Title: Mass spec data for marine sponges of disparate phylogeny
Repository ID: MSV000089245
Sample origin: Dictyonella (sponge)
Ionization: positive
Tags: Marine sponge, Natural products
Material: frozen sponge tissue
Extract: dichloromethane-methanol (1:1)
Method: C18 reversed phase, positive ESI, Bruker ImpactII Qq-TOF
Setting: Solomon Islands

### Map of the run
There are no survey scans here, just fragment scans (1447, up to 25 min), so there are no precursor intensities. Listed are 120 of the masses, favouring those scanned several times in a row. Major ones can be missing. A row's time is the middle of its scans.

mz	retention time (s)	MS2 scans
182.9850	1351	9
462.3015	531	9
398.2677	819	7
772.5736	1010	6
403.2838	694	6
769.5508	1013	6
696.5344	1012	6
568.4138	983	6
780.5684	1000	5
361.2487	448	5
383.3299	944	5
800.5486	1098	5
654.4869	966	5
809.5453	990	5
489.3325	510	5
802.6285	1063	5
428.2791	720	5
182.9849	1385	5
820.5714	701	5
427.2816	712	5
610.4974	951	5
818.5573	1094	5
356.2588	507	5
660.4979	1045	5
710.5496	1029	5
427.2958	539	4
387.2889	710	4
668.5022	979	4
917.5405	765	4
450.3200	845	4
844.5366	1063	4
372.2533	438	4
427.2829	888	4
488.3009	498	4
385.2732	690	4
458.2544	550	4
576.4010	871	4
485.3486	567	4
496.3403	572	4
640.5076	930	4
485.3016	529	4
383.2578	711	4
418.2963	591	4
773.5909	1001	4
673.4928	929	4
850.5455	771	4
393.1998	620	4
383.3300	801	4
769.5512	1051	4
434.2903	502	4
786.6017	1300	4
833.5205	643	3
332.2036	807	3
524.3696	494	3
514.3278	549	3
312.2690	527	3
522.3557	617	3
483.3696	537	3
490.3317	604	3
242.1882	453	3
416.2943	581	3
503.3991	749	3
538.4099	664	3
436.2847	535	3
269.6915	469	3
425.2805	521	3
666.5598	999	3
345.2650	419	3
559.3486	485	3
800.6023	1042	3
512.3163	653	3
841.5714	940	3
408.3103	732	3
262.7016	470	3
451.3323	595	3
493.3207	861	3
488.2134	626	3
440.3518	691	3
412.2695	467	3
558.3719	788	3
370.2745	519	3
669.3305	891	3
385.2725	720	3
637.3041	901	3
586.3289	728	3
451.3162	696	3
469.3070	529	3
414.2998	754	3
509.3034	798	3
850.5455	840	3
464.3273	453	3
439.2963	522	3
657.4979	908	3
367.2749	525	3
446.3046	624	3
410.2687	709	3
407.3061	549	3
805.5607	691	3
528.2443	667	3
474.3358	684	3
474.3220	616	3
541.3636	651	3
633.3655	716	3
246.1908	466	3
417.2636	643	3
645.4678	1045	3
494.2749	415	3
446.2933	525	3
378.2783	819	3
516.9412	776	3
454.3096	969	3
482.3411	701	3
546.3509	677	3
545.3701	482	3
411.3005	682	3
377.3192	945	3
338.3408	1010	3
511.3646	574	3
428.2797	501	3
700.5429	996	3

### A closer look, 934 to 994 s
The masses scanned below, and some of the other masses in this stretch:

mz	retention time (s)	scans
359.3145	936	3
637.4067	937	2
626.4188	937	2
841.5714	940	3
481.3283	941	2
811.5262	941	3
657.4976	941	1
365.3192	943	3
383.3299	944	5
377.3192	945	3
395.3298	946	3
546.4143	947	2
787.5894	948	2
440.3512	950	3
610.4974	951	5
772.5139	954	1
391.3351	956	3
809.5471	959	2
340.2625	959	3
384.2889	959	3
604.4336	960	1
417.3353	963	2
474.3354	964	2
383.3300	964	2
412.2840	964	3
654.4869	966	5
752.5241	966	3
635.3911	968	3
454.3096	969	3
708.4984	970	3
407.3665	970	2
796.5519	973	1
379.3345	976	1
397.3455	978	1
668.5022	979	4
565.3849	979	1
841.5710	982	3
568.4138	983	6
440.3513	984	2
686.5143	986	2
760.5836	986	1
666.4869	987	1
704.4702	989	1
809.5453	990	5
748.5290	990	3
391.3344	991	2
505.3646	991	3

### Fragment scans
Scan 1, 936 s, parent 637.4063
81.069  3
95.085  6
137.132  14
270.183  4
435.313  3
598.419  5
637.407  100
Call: Tentative formulas, best first: C37H58NaO7+ 0.14.

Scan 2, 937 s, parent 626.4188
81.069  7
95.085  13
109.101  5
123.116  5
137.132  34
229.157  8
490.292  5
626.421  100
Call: Low-mass fragments fit 109.101 C8H13+, 81.069 C6H9+. Tentative formulas, best first: C34H61NO7P+ 0.37.

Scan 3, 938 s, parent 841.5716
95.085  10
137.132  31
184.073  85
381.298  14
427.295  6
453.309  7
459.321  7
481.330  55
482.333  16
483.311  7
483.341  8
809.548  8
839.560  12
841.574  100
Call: Low-mass fragments fit 95.085 C7H11+.

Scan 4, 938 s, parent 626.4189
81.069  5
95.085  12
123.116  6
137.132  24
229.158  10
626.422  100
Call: Low-mass fragments fit 95.085 C7H11+. Tentative formulas, best first: C34H61NO7P+ 0.30.

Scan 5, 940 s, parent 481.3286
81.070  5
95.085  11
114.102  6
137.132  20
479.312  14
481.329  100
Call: Low-mass fragments fit 95.085 C7H11+, 81.070 C6H9+.

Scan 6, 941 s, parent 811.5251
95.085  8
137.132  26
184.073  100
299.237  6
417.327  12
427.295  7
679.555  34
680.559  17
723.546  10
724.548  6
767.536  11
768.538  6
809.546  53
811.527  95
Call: Precursor loses CO2 to 767.536. Low-mass fragments fit 95.085 C7H11+.

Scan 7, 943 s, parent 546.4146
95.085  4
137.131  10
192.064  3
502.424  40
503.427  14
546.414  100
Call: Precursor loses CO2 to 502.424. Low-mass fragments fit 95.085 C7H11+.

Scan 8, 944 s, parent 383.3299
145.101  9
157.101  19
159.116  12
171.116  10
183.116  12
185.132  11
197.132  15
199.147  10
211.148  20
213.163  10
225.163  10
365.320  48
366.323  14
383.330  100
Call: Ion formula C27H43O+; adduct and structure open. Class: Steroids and steroid derivatives.
Peaks:
- 383.330 precursor
- 365.320 C27H41+ (loss of H2O)
- 225.163 C17H21+
- 213.163 C16H21+
- 211.148 C16H19+
- 199.147 C15H19+
- 197.132 C15H17+
- 185.132 C14H17+
- 183.116 C14H15+
- 171.116 C13H15+
- 159.116 C12H15+
- 157.101 C12H13+
- 145.101 C11H13+
Possible structures (probability):
- CC(C)CCCC(C)C1CC=C2C3=C(CCC21C)C1(C)CCC(O)CC1=CC3 as [M+H]+: 0.08
- CC(C)CCCC(C)C1CCC2C3C(O)C=C4CC(O)CCC4(C)C3CC(O)C12C as [M+H-2H2O]+: 0.06
- none of these: 0.86

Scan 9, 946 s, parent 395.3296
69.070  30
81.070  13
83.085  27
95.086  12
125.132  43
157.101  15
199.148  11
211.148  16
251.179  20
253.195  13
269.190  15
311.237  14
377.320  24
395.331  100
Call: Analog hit: Ergosterol | CC(C)C(C)C=CC(C)C1CCC2C3=CC=C4CC(O)CCC4(C)C3CCC21C | [M+H]+ | delta -2.0157 | -H2. (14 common, 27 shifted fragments) Likely C28H42O, observed as [M+H]+. Most simply two fewer hydrogens (one more ring or double bond), position undetermined. The formula is firmer than the structure.
Peaks:
- 395.331 precursor
- 377.320 C28H41+ (loss of H2O)
- 311.237 C22H31O+ (loss of C6H12)
- 269.190 C19H25O+
- 253.195 C19H25+
- 251.179 C19H23+
- 211.148 C16H19+
- 199.148 C15H19+
- 157.101 C12H13+
- 125.132 C9H17+
- 95.086 C7H11+
- 83.085 C6H11+
- 81.070 C6H9+
- 69.070 C5H9+

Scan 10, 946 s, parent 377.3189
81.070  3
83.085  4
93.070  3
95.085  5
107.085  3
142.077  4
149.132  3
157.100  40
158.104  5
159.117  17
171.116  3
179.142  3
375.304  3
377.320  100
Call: Comes out with scan 9, and the two masses fit one molecule, C28H42O, as [M+H]+ there and [M+H-H2O]+ here. So this ion is probably C28H41+.
Peaks:
- 377.320 precursor
- 171.116 C13H15+
- 159.117 C12H15+
- 157.100 C12H13+
- 149.132 C11H17+
- 107.085 C8H11+
- 95.085 C7H11+
- 93.070 C7H9+
- 83.085 C6H11+
- 81.070 C6H9+

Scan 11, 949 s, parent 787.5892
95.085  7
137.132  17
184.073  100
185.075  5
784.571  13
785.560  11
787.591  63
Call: Low-mass fragments fit 95.085 C7H11+.

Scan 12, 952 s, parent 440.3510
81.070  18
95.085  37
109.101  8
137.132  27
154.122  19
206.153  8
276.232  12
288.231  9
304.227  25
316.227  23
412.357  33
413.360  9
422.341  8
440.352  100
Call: Ion formula C29H46NO2+; adduct and structure open.
Peaks:
- 440.352 precursor
- 422.341 C29H44NO+ (loss of H2O)
- 412.357 C28H46NO+ (loss of CO)
- 316.227 C20H30NO2+
- 304.227 C19H30NO2+
- 288.231 C19H30NO+
- 276.232 C18H30NO+
- 206.153 C13H20NO+
- 154.122 C9H16NO+
- 109.101 C8H13+
- 95.085 C7H11+
- 81.070 C6H9+

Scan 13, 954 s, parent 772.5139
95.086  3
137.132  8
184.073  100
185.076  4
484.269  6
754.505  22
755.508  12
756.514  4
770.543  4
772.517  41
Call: [M+H]+ of PS 35:3, C41H74NO10P.
Peaks:
- 772.517 precursor
- 754.505 C41H73NO9P+ (loss of H2O)
- 484.269 C21H43NO9P+
- 184.073 C5H15NO4P+

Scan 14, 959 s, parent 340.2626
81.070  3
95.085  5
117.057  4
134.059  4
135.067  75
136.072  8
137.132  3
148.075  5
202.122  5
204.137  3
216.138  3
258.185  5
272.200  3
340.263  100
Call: Likely formula C23H33NO ([M+H]+, ion C23H34NO+). Class: Prenol lipids.
Peaks:
- 340.263 precursor
- 272.200 C18H26NO+ (loss of C5H8)
- 258.185 C17H24NO+ (loss of C6H10)
- 202.122 C13H16NO+
- 148.075 C9H10NO+
- 134.059 C8H8NO+
- 95.085 C7H11+

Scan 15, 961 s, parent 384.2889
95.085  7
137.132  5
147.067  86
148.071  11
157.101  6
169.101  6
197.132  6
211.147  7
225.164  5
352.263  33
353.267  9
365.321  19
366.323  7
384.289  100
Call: Likely siloxane background ion.

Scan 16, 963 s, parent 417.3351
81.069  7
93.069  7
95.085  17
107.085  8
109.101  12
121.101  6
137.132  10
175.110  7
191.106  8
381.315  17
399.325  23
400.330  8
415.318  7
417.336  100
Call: Ion formula C27H45O3+; adduct and structure open. Class: Steroids and steroid derivatives.
Peaks:
- 417.336 precursor
- 399.325 C27H43O2+ (loss of H2O)
- 381.315 C27H41O+ (loss of 2 H2O)
- 191.106 C12H15O2+
- 175.110 C12H15O+
- 121.101 C9H13+
- 109.101 C8H13+
- 107.085 C8H11+
- 95.085 C7H11+
- 93.069 C7H9+
- 81.069 C6H9+

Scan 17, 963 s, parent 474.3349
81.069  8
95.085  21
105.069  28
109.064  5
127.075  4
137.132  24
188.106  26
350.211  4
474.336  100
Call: Tentative formulas, best first: C32H44NO2+ 0.54; C25H49NO5P+ 0.22. Top candidate: [M+H]+ of C32H43NO2. Assuming C32H44NO2+: assigned ions: 350.211 C23H28NO2+, 188.106 C12H14NO+, 127.075 C7H11O2+, 109.064 C7H9O+, 105.069 C8H9+, 95.085 C7H11+, 81.069 C6H9+.

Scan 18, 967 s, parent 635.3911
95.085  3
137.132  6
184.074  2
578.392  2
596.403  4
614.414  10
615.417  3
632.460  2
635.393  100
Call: Low-mass fragments fit 95.085 C7H11+.

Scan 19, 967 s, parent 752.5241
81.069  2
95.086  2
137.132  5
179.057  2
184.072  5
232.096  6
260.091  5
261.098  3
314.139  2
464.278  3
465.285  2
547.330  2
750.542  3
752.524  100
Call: phosphatidylcholine; PC 34:5; C42H74NO8P; [M+H]+. Sum composition; the individual chains are not resolved.
Peaks:
- 752.524 precursor
- 464.278 C22H43NO7P+
- 314.139 C18H20NO4+
- 260.091 C14H14NO4+
- 184.072 C5H15NO4P+
- 95.086 C7H11+
- 81.069 C6H9+

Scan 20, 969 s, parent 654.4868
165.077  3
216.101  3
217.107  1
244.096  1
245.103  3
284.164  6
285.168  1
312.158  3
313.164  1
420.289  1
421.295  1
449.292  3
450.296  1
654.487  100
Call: Tentative formulas, best first: C37H69NO6P+ 0.33.

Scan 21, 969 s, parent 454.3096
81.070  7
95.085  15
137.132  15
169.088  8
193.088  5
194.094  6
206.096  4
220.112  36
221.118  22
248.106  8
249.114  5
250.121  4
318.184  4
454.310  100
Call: Low-mass fragments fit 95.085 C7H11+, 81.070 C6H9+. Tentative formulas, best first: C24H44N3O3S+ 0.19.

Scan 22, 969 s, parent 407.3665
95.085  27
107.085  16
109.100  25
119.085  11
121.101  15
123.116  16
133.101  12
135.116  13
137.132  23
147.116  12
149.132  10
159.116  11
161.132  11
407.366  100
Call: Ion formula C30H47+; adduct and structure open.
Peaks:
- 407.366 precursor
- 161.132 C12H17+
- 159.116 C12H15+
- 149.132 C11H17+
- 147.116 C11H15+
- 135.116 C10H15+
- 133.101 C10H13+
- 123.116 C9H15+
- 121.101 C9H13+
- 119.085 C9H11+
- 109.100 C8H13+
- 107.085 C8H11+
- 95.085 C7H11+

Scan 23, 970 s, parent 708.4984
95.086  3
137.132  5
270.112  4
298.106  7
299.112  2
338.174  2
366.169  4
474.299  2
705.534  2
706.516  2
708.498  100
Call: Low-mass fragments fit 95.086 C7H11+. Tentative formulas, best first: C40H71NO7P+ 0.18.

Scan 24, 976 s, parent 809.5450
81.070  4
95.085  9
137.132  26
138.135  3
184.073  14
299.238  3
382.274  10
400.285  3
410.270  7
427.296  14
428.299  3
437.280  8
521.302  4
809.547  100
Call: Low-mass fragments fit 95.085 C7H11+, 81.070 C6H9+.

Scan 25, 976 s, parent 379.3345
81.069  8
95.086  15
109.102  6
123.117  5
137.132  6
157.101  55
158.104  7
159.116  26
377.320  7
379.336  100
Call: Tentative composition C28H43+.
Peaks:
- 379.336 precursor
- 159.116 C12H15+
- 157.101 C12H13+
- 123.117 C9H15+
- 109.102 C8H13+
- 95.086 C7H11+
- 81.069 C6H9+
Possible structures (probability):
- Cc1c2c(cc3c1CCC1(C)C3CCC1C(C)CCC(C)C(C)C)CC(O)CC2 as [M+H-H2O]+: 0.07
- Cc1c2c(cc3c1CCC1(C)C3CCC1C(C)CCC(C)C(C)C)CCC=C2 as [M+H]+: 0.06
- none of these: 0.87

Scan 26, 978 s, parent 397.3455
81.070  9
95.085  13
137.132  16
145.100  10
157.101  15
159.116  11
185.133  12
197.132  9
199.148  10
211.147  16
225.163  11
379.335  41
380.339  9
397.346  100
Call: Ion formula C28H45O+; adduct and structure open. Class: Steroids and steroid derivatives.
Peaks:
- 397.346 precursor
- 379.335 C28H43+ (loss of H2O)
- 225.163 C17H21+
- 211.147 C16H19+
- 199.148 C15H19+
- 197.132 C15H17+
- 185.133 C14H17+
- 159.116 C12H15+
- 157.101 C12H13+
- 145.100 C11H13+
- 95.085 C7H11+
- 81.070 C6H9+

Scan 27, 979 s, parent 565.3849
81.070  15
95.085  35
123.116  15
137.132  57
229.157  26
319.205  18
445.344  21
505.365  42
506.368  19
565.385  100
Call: Tentative composition C29H58O8P+.
Peaks:
- 565.385 precursor
- 505.365 C27H54O6P+ (loss of C2H4O2)
- 445.344 C25H50O4P+
- 319.205 C16H32O4P+
- 229.157 C16H21O+
- 123.116 C9H15+
- 95.085 C7H11+
- 81.070 C6H9+
Possible structures for C29H57O8P [M+H]+ (probability):
- CCCCCCCCCCCCCCCC(=O)OCC(COP(=O)(O)OC)OC(=O)CCCCCCCC: 0.42
- none of these: 0.58

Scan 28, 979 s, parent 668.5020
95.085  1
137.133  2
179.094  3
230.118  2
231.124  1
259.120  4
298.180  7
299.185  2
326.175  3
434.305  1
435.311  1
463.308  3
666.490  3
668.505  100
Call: Low-mass fragments fit 95.085 C7H11+.

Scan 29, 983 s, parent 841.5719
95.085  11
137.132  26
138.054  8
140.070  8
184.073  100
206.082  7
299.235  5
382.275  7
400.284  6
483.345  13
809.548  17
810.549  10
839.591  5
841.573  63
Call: Precursor loses CH4O to 809.548.

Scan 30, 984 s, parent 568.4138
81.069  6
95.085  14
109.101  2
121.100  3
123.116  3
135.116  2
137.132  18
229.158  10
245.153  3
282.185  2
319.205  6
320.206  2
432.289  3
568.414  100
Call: Tentative composition C39H54NO2+.
Peaks:
- 568.414 precursor
- 432.289 C29H38NO2+
- 319.205 C23H27O+
- 282.185 C19H24NO+
- 245.153 C16H21O2+
- 229.158 C16H21O+
- 135.116 C10H15+
- 123.116 C9H15+
- 121.100 C9H13+
- 109.101 C8H13+
- 95.085 C7H11+
- 81.069 C6H9+

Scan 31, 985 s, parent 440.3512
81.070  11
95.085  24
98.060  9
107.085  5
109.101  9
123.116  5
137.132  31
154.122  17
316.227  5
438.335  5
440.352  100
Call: Likely formula C29H45NO2 ([M+H]+, ion C29H46NO2+).
Peaks:
- 440.352 precursor
- 316.227 C20H30NO2+
- 154.122 C9H16NO+
- 123.116 C9H15+
- 109.101 C8H13+
- 107.085 C8H11+
- 98.060 C5H8NO+
- 95.085 C7H11+
- 81.070 C6H9+

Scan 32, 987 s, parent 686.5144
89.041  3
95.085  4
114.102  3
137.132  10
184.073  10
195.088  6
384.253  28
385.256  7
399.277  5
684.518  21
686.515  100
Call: Low-mass fragments fit 114.102 C5H12N3+.

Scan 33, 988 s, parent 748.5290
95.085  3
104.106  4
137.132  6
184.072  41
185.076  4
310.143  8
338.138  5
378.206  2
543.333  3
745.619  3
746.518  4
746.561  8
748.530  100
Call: Tentative composition C43H75NO7P+.
Peaks:
- 748.530 precursor
- 184.072 C5H15NO4P+
- 104.106 C5H14NO+
- 95.085 C7H11+

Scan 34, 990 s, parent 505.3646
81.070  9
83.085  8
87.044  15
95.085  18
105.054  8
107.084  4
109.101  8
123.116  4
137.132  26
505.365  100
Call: Tentative formulas, best first: C27H54O6P+ 0.56; C34H49O3+ 0.15; C29H49N2O5+ 0.14. Top candidate: [M+H]+ of C27H53O6P. Assuming C27H54O6P+: fragment formulas: 123.116 C9H15+, 109.101 C8H13+, 107.084 C8H11+, 105.054 C4H9O3+, 95.085 C7H11+, 87.044 C4H7O2+, 83.085 C6H11+, 81.070 C6H9+.

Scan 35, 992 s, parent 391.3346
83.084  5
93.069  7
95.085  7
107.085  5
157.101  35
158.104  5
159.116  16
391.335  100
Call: Tentative formulas, best first: C29H43+ 0.76; C24H43N2O2+ 0.17. Assuming C29H43+: fragment formulas: 159.116 C12H15+, 157.101 C12H13+, 107.085 C8H11+, 95.085 C7H11+, 93.069 C7H9+, 83.084 C6H11+.

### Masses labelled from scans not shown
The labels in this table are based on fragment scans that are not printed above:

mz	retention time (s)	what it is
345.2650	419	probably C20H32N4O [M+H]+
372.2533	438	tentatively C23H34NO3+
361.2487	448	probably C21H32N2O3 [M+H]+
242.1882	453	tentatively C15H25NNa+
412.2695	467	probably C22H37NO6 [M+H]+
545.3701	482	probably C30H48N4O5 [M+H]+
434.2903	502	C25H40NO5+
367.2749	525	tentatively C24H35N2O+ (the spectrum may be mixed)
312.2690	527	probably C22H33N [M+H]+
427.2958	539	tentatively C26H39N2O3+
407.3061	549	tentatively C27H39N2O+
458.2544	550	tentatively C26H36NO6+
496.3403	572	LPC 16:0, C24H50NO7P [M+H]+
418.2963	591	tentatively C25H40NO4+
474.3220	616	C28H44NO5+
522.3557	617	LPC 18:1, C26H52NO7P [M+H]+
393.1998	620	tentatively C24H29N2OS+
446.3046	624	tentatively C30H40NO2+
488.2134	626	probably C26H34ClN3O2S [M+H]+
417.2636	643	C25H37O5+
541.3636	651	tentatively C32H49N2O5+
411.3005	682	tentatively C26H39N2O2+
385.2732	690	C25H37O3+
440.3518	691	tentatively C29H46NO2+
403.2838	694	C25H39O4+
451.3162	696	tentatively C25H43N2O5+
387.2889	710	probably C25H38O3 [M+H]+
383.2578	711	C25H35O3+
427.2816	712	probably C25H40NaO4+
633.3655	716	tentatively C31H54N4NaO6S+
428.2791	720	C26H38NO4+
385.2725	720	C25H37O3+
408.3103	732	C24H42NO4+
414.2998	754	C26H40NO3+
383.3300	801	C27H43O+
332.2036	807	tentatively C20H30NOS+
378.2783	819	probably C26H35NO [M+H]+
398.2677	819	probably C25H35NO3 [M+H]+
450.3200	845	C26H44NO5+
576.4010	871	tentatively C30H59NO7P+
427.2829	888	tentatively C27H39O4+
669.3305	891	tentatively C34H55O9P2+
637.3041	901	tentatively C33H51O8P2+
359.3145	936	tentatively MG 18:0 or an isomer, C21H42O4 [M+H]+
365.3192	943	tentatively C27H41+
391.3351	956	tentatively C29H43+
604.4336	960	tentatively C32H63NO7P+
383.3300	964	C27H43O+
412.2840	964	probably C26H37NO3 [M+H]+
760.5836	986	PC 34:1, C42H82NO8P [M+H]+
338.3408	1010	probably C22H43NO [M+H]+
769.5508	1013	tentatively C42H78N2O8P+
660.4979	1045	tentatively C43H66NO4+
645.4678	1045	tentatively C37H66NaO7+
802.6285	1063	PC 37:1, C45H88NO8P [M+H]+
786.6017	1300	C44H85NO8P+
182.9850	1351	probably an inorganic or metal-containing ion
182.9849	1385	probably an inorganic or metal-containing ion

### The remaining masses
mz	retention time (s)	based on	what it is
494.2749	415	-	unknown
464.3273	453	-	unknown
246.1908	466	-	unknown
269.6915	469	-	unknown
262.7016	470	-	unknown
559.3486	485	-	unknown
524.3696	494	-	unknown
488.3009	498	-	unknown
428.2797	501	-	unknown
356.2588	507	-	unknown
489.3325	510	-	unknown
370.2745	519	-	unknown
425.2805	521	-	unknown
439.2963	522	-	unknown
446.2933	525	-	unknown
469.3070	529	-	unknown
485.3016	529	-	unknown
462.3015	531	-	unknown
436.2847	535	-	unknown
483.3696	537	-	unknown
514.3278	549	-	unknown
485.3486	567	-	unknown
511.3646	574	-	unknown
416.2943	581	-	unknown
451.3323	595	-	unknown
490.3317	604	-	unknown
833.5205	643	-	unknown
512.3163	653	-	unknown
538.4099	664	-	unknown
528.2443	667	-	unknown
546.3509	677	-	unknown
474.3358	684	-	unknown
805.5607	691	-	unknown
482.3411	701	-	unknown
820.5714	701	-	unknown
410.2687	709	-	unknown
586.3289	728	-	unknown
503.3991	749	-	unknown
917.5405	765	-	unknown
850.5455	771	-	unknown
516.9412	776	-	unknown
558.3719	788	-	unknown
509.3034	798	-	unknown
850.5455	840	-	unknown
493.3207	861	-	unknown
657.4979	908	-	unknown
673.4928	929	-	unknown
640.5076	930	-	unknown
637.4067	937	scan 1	unknown
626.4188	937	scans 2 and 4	unknown
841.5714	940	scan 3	unknown
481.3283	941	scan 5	unknown
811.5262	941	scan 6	unknown
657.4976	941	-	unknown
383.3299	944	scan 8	C27H43O+
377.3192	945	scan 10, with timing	probably [M+H-H2O]+ of the molecule that gives 395.3298 (C28H42O)
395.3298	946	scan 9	probably C28H42O [M+H]+
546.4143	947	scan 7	unknown
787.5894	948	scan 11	unknown
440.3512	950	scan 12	C29H46NO2+
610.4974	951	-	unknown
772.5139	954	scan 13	PS 35:3, C41H74NO10P [M+H]+
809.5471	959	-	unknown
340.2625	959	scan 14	probably C23H33NO [M+H]+
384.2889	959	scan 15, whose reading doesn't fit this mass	unknown
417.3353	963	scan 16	C27H45O3+
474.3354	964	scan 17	unknown
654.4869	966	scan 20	unknown
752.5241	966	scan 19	PC 34:5, C42H74NO8P [M+H]+
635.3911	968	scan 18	unknown
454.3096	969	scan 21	unknown
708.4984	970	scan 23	unknown
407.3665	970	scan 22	C30H47+
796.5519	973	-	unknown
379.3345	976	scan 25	tentatively C28H43+
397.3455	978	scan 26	C28H45O+
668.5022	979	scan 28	unknown
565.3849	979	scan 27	tentatively C29H58O8P+
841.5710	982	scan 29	unknown
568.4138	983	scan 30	tentatively C39H54NO2+
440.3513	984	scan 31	probably C29H45NO2 [M+H]+
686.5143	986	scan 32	unknown
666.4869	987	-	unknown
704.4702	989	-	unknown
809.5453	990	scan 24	unknown
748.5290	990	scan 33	tentatively C43H75NO7P+
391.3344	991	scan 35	unknown
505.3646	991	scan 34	unknown
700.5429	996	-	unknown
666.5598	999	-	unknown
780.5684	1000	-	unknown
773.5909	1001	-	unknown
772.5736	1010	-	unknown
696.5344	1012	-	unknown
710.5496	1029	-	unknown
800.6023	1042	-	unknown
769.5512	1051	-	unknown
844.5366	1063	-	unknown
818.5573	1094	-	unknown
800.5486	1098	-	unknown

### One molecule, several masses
- At 946 s, 2 masses probably come from one molecule, C28H42O: 395.3298 [M+H]+ and 377.3192 [M+H-H2O]+.